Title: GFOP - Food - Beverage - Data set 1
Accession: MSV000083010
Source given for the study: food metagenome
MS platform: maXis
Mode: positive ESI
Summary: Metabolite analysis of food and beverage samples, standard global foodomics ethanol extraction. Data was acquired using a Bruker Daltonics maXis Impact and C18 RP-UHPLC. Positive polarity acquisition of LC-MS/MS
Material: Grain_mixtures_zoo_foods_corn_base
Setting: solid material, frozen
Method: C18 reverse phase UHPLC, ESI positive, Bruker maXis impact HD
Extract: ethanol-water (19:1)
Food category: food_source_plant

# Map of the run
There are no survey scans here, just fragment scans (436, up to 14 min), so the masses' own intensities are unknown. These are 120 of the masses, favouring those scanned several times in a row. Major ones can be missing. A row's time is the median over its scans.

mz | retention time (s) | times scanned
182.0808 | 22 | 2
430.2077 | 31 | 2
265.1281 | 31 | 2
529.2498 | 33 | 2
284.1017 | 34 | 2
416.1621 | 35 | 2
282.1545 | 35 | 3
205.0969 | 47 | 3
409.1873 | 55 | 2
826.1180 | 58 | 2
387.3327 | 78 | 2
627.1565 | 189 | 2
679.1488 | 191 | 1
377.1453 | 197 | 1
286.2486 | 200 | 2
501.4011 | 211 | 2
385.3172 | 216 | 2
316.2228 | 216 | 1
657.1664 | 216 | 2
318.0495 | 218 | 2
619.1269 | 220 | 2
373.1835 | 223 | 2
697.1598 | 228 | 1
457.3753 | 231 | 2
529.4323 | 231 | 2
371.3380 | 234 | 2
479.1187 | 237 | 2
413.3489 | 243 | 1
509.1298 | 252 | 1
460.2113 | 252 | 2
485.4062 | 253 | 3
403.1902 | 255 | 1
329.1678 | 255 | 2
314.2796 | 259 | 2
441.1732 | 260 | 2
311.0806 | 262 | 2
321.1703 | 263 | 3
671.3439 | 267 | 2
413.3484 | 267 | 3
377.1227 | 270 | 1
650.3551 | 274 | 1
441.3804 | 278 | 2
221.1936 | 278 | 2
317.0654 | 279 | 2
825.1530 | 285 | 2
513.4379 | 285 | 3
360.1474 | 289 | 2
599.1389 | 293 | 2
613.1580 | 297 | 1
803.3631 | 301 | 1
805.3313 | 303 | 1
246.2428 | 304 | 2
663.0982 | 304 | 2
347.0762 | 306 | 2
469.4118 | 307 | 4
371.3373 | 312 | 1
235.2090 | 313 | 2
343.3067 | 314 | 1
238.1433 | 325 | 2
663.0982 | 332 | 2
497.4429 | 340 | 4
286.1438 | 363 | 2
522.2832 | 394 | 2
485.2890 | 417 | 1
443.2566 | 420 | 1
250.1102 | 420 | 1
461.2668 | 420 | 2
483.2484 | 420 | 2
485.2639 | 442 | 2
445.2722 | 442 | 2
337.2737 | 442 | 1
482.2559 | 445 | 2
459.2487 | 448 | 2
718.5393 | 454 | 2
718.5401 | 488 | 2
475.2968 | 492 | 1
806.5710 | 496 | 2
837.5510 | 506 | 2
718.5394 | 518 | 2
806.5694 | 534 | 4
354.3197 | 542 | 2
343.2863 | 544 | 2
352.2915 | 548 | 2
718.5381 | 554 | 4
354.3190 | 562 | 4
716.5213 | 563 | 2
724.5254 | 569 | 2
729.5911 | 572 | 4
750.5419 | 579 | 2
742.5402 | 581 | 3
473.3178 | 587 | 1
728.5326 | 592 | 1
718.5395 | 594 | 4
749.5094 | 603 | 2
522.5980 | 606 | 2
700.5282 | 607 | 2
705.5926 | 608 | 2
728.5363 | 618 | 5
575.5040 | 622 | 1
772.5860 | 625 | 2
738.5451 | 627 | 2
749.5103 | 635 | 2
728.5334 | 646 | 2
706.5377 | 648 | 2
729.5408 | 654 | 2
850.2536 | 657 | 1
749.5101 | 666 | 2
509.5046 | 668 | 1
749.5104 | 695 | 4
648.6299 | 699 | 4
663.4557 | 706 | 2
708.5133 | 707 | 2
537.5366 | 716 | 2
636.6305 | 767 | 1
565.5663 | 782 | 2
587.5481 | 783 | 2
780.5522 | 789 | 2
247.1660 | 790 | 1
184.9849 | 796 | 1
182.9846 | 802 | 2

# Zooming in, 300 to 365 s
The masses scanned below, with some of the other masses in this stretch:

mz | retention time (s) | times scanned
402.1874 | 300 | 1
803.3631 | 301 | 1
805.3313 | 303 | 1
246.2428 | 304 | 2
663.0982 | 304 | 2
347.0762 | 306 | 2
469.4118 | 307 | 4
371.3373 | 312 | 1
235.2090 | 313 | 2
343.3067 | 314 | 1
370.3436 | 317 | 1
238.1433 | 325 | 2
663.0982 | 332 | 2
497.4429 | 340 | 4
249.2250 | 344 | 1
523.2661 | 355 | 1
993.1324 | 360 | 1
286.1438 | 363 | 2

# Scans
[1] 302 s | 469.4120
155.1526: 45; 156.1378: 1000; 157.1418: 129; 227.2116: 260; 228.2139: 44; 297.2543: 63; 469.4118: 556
Ion C26H53N4O3+, likely [M+H]+ of C26H52N4O3; structure open. Class: Fatty Acyls.
Assigned peaks:
  156.1378 C9H18NO+
  227.2116 C13H27N2O+
  297.2543 C17H33N2O2+
  469.4118 C26H53N4O3+ precursor

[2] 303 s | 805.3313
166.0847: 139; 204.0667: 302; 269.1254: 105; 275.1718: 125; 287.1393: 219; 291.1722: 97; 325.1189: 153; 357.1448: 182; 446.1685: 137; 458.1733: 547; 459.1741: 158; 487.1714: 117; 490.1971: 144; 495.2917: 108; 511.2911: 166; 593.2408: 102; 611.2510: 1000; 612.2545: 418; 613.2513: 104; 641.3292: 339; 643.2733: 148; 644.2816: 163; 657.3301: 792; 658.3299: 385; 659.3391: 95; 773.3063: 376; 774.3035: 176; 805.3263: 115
Tentatively Ep-PxB-5, C=CC1=C(C)C(=Cc2[nH]c(C3c4[nH]c(Cc5[nH]c(C=O)c(C)c5CCOC5OC(CO)C(O)C(O)C5O)c(C)c4C(=O)C3C(=O)OC)c(CCC(=O)O)c2C)NC1=O or a related isomer (C41H48N4O13, [M+H]+). Class: Tetrapyrroles and derivatives.
Assigned peaks:
  166.0847 C7H10N4O+•
  269.1254 C13H19NO5+•
  275.1718 C11H23N4O4+
  287.1393 C16H19N2O3+
  325.1189 C18H17N2O4+
  357.1448 C19H21N2O5+
  446.1685 C25H24N3O5+
  458.1733 C31H24NO3+
  487.1714 C24H27N2O9+
  490.1971 C27H28N3O6+
  657.3301 C37H45N4O7+
  805.3263 C41H49N4O13+ precursor

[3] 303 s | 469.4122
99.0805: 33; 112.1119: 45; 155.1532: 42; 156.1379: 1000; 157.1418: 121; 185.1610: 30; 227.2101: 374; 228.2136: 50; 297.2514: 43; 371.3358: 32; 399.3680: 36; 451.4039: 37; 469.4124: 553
Ion C26H53N4O3+, likely [M+H]+ of C26H52N4O3; structure open. A better scan would help confirm this.
Assigned peaks:
  112.1119 C7H14N+
  155.1532 C9H19N2+
  156.1379 C9H18NO+
  469.4124 C26H53N4O3+ precursor

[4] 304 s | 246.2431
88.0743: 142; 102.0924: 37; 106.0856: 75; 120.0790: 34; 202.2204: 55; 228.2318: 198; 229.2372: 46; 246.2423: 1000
The ion is C14H32NO2+. A better scan would help confirm this.

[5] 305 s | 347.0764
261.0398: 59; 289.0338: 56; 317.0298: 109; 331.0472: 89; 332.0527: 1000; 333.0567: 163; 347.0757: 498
[M+H]+ of C17H14O8: Limocitrin, COc1cc(-c2oc3c(OC)c(O)cc(O)c3c(=O)c2O)ccc1O, or an isomer much like it. Class: Flavonoids.
Structure candidates for C17H14O8 [M+H]+, most likely first:
  Limocitrin, COc1cc(-c2oc3c(OC)c(O)cc(O)c3c(=O)c2O)ccc1O 18%
  Gossypetin 8,4'-dimethyl ether, COc1ccc(-c2oc3c(OC)c(O)cc(O)c3c(=O)c2O)cc1O 4%
  other 78%
Assigned peaks:
  261.0398 C13H9O6+ (loss of C4H6O2)
  289.0338 C14H9O7+ (loss of C3H6O)
  317.0298 C15H9O8+ (loss of C2H6)
  332.0527 C16H12O8+•
  347.0757 C17H15O8+ precursor

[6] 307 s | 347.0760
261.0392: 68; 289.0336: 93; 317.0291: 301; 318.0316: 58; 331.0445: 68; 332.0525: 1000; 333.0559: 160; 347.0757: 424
[M+H]+ of C17H14O8: Limocitrin, COc1cc(-c2oc3c(OC)c(O)cc(O)c3c(=O)c2O)ccc1O, or an isomer much like it. Class: Flavonoids.
Structure candidates for C17H14O8 [M+H]+, most likely first:
  Limocitrin, COc1cc(-c2oc3c(OC)c(O)cc(O)c3c(=O)c2O)ccc1O 18%
  Gossypetin 8,4'-dimethyl ether, COc1ccc(-c2oc3c(OC)c(O)cc(O)c3c(=O)c2O)cc1O 4%
  other 78%
Assigned peaks:
  261.0392 C13H9O6+ (loss of C4H6O2)
  289.0336 C14H9O7+ (loss of C3H6O)
  317.0291 C15H9O8+ (loss of C2H6)
  331.0445 C16H11O8+ (loss of CH4)
  332.0525 C16H12O8+•
  347.0757 C17H15O8+ precursor

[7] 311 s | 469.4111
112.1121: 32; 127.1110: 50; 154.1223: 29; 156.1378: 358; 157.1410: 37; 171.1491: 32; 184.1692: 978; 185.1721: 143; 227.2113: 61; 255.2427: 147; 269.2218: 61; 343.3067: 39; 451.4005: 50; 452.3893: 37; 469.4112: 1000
Ion C26H53N4O3+, likely [M+H]+ of C26H52N4O3; structure open.
Assigned peaks:
  127.1110 C8H15O+
  156.1378 C9H18NO+
  184.1692 C11H22NO+
  227.2113 C13H27N2O+
  255.2427 C15H31N2O+
  269.2218 C15H29N2O2+
  343.3067 C18H39N4O2+
  451.4005 C26H51N4O2+ (loss of H2O)
  469.4112 C26H53N4O3+ precursor

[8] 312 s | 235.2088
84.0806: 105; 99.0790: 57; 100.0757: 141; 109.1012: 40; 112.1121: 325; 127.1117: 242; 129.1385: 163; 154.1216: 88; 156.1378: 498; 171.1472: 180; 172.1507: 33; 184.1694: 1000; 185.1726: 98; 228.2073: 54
No confident match or formula.

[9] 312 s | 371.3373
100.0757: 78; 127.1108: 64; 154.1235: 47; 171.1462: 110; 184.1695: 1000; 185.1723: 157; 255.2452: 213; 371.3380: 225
Ion C20H43N4O2+, likely [M+H]+ of C20H42N4O2; structure open.
Structure candidates for C20H42N4O2 [M+H]+, most likely first:
  CCCCCCCC(=O)NCCCNCCCCNCCCNC(C)=O (in silico) 12%
  other 88%
Assigned peaks:
  100.0757 C5H10NO+
  127.1108 C8H15O+
  184.1695 C11H22NO+
  371.3380 C20H43N4O2+ precursor

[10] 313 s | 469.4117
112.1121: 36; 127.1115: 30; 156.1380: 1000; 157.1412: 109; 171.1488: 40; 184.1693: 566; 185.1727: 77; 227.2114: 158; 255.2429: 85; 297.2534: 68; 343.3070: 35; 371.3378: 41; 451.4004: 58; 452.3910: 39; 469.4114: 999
Ion C26H53N4O3+, likely [M+H]+ of C26H52N4O3; structure open.
Assigned peaks:
  156.1380 C9H18NO+
  184.1693 C11H22NO+
  227.2114 C13H27N2O+
  255.2429 C15H31N2O+
  297.2534 C17H33N2O2+
  371.3378 C20H43N4O2+ (loss of C6H10O)
  451.4004 C26H51N4O2+ (loss of H2O)
  469.4114 C26H53N4O3+ precursor

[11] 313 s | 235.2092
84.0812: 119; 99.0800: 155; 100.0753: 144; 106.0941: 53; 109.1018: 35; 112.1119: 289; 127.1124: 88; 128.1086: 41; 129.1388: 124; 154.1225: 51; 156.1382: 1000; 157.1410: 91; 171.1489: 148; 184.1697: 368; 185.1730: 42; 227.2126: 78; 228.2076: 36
Unassigned.

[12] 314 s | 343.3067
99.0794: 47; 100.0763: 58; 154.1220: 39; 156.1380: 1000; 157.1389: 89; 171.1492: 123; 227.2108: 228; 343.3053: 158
Formula only (level 4): C18H38N4O2, [M+H]+.
Assigned peaks:
  99.0794 C6H11O+
  100.0763 C5H10NO+
  156.1380 C9H18NO+
  171.1492 C9H19N2O+
  227.2108 C13H27N2O+
  343.3053 C18H39N4O2+ precursor

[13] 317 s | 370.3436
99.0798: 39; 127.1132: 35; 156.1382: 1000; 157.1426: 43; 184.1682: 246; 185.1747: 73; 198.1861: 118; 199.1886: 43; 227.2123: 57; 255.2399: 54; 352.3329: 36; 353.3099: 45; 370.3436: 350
Tentative formulas, best first: C21H44N3O2+ 0.55. The first would be C21H43N3O2 as [M+H]+. Assuming C21H44N3O2+: peaks explained: 227.2123 C13H27N2O+, 156.1382 C9H18NO+.

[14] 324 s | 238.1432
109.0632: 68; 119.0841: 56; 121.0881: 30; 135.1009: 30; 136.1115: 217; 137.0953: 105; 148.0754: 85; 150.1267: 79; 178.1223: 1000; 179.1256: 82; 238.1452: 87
Ion C13H20NO3+, likely [M+H]+ of C13H19NO3; structure open.
Assigned peaks:
  136.1115 C9H14N+
  137.0953 C9H13O+
  148.0754 C9H10NO+ (loss of C4H10O2)
  150.1267 C10H16N+ (loss of C3H4O3)
  178.1223 C11H16NO+ (loss of C2H4O2)
  238.1452 C13H20NO3+ precursor

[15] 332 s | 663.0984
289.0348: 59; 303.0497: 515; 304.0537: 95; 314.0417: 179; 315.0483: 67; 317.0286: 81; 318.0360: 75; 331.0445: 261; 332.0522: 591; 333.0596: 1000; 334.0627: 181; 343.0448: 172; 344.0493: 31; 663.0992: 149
Possibly a dimer of the ion at 332.0522. Tentative formulas, best first: C20H27N2O23+ 0.47.

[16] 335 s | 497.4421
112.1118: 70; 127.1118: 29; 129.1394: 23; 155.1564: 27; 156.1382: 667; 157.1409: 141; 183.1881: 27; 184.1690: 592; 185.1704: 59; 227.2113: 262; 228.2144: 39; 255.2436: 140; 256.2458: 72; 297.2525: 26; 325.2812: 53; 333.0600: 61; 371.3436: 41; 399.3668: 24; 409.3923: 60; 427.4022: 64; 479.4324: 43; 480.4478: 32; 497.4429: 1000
Ion C28H57N4O3+, likely [M+H]+ of C28H56N4O3; structure open. Class: Fatty Acyls.
Assigned peaks:
  112.1118 C7H14N+
  127.1118 C8H15O+
  156.1382 C9H18NO+
  184.1690 C11H22NO+
  227.2113 C13H27N2O+
  255.2436 C15H31N2O+
  479.4324 C28H55N4O2+ (loss of H2O)
  497.4429 C28H57N4O3+ precursor

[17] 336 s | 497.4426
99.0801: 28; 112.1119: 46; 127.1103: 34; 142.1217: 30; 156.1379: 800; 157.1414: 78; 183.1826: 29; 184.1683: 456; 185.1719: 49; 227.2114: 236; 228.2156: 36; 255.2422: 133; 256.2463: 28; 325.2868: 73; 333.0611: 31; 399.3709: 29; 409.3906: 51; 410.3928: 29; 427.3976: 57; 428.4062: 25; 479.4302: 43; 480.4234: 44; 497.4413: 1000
Ion C28H57N4O3+, likely [M+H]+ of C28H56N4O3; structure open. Class: Fatty Acyls.
Assigned peaks:
  112.1119 C7H14N+
  156.1379 C9H18NO+
  227.2114 C13H27N2O+
  255.2422 C15H31N2O+
  479.4302 C28H55N4O2+ (loss of H2O)
  497.4413 C28H57N4O3+ precursor

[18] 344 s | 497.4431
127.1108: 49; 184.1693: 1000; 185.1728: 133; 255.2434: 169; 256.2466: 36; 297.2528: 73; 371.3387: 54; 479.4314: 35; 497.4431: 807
Ion C28H57N4O3+, likely [M+H]+ of C28H56N4O3; structure open. A better scan would help confirm this.
Assigned peaks:
  127.1108 C8H15O+
  184.1693 C11H22NO+
  255.2434 C15H31N2O+
  297.2528 C17H33N2O2+
  497.4431 C28H57N4O3+ precursor

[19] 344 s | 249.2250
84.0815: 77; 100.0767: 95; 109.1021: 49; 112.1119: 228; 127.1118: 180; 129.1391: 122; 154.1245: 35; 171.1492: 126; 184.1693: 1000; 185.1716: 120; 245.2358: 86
Unknown.

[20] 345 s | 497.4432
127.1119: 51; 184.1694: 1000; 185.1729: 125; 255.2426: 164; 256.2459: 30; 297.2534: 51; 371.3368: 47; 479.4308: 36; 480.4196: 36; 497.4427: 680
Ion C28H57N4O3+, likely [M+H]+ of C28H56N4O3; structure open. A better scan would help confirm this.
Assigned peaks:
  127.1119 C8H15O+
  184.1694 C11H22NO+
  255.2426 C15H31N2O+
  297.2534 C17H33N2O2+
  371.3368 C20H43N4O2+
  497.4427 C28H57N4O3+ precursor

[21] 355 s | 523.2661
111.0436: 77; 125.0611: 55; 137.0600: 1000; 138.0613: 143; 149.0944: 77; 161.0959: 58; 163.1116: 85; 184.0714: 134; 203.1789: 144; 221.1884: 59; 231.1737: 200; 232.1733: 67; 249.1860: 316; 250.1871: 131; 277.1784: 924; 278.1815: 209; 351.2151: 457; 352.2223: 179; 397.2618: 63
By mass alone: 163.1116 C11H15O+, 137.0600 C8H9O2+.

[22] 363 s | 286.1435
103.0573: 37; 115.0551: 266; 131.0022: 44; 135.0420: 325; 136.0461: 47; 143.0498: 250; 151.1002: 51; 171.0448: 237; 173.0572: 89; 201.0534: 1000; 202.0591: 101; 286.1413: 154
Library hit: Piperine; C17H19NO3; [M+H]+; O=C(C=CC=Cc1ccc2c(c1)OCO2)N1CCCCC1. Compound class: Alkaloids and derivatives.
Assigned peaks:
  143.0498 C10H7O+
  201.0534 C12H9O3+ (piece *C(=O)C=CC=Cc1ccc2c(c1)OCO2)
  286.1413 C17H20NO3+ precursor

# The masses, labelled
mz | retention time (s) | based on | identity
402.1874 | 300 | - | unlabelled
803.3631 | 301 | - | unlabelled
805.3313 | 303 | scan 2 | tentatively Ep-PxB-5 or an isomer, C41H48N4O13 [M+H]+
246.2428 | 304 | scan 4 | probably C14H32NO2+
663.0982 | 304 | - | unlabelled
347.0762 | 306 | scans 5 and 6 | Limocitrin or an isomer, C17H14O8 [M+H]+
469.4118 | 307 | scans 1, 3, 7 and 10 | probably C26H52N4O3 [M+H]+
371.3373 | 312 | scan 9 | probably C20H42N4O2 [M+H]+
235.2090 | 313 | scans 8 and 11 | unlabelled
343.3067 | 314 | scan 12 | probably C18H38N4O2 [M+H]+
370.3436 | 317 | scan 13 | unlabelled
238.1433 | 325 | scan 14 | probably C13H19NO3 [M+H]+
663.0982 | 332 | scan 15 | unlabelled
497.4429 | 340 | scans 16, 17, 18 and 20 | probably C28H56N4O3 [M+H]+
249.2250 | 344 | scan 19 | unlabelled
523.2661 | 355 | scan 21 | unlabelled
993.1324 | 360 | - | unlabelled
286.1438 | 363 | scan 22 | putatively Piperine, C17H19NO3 [M+H]+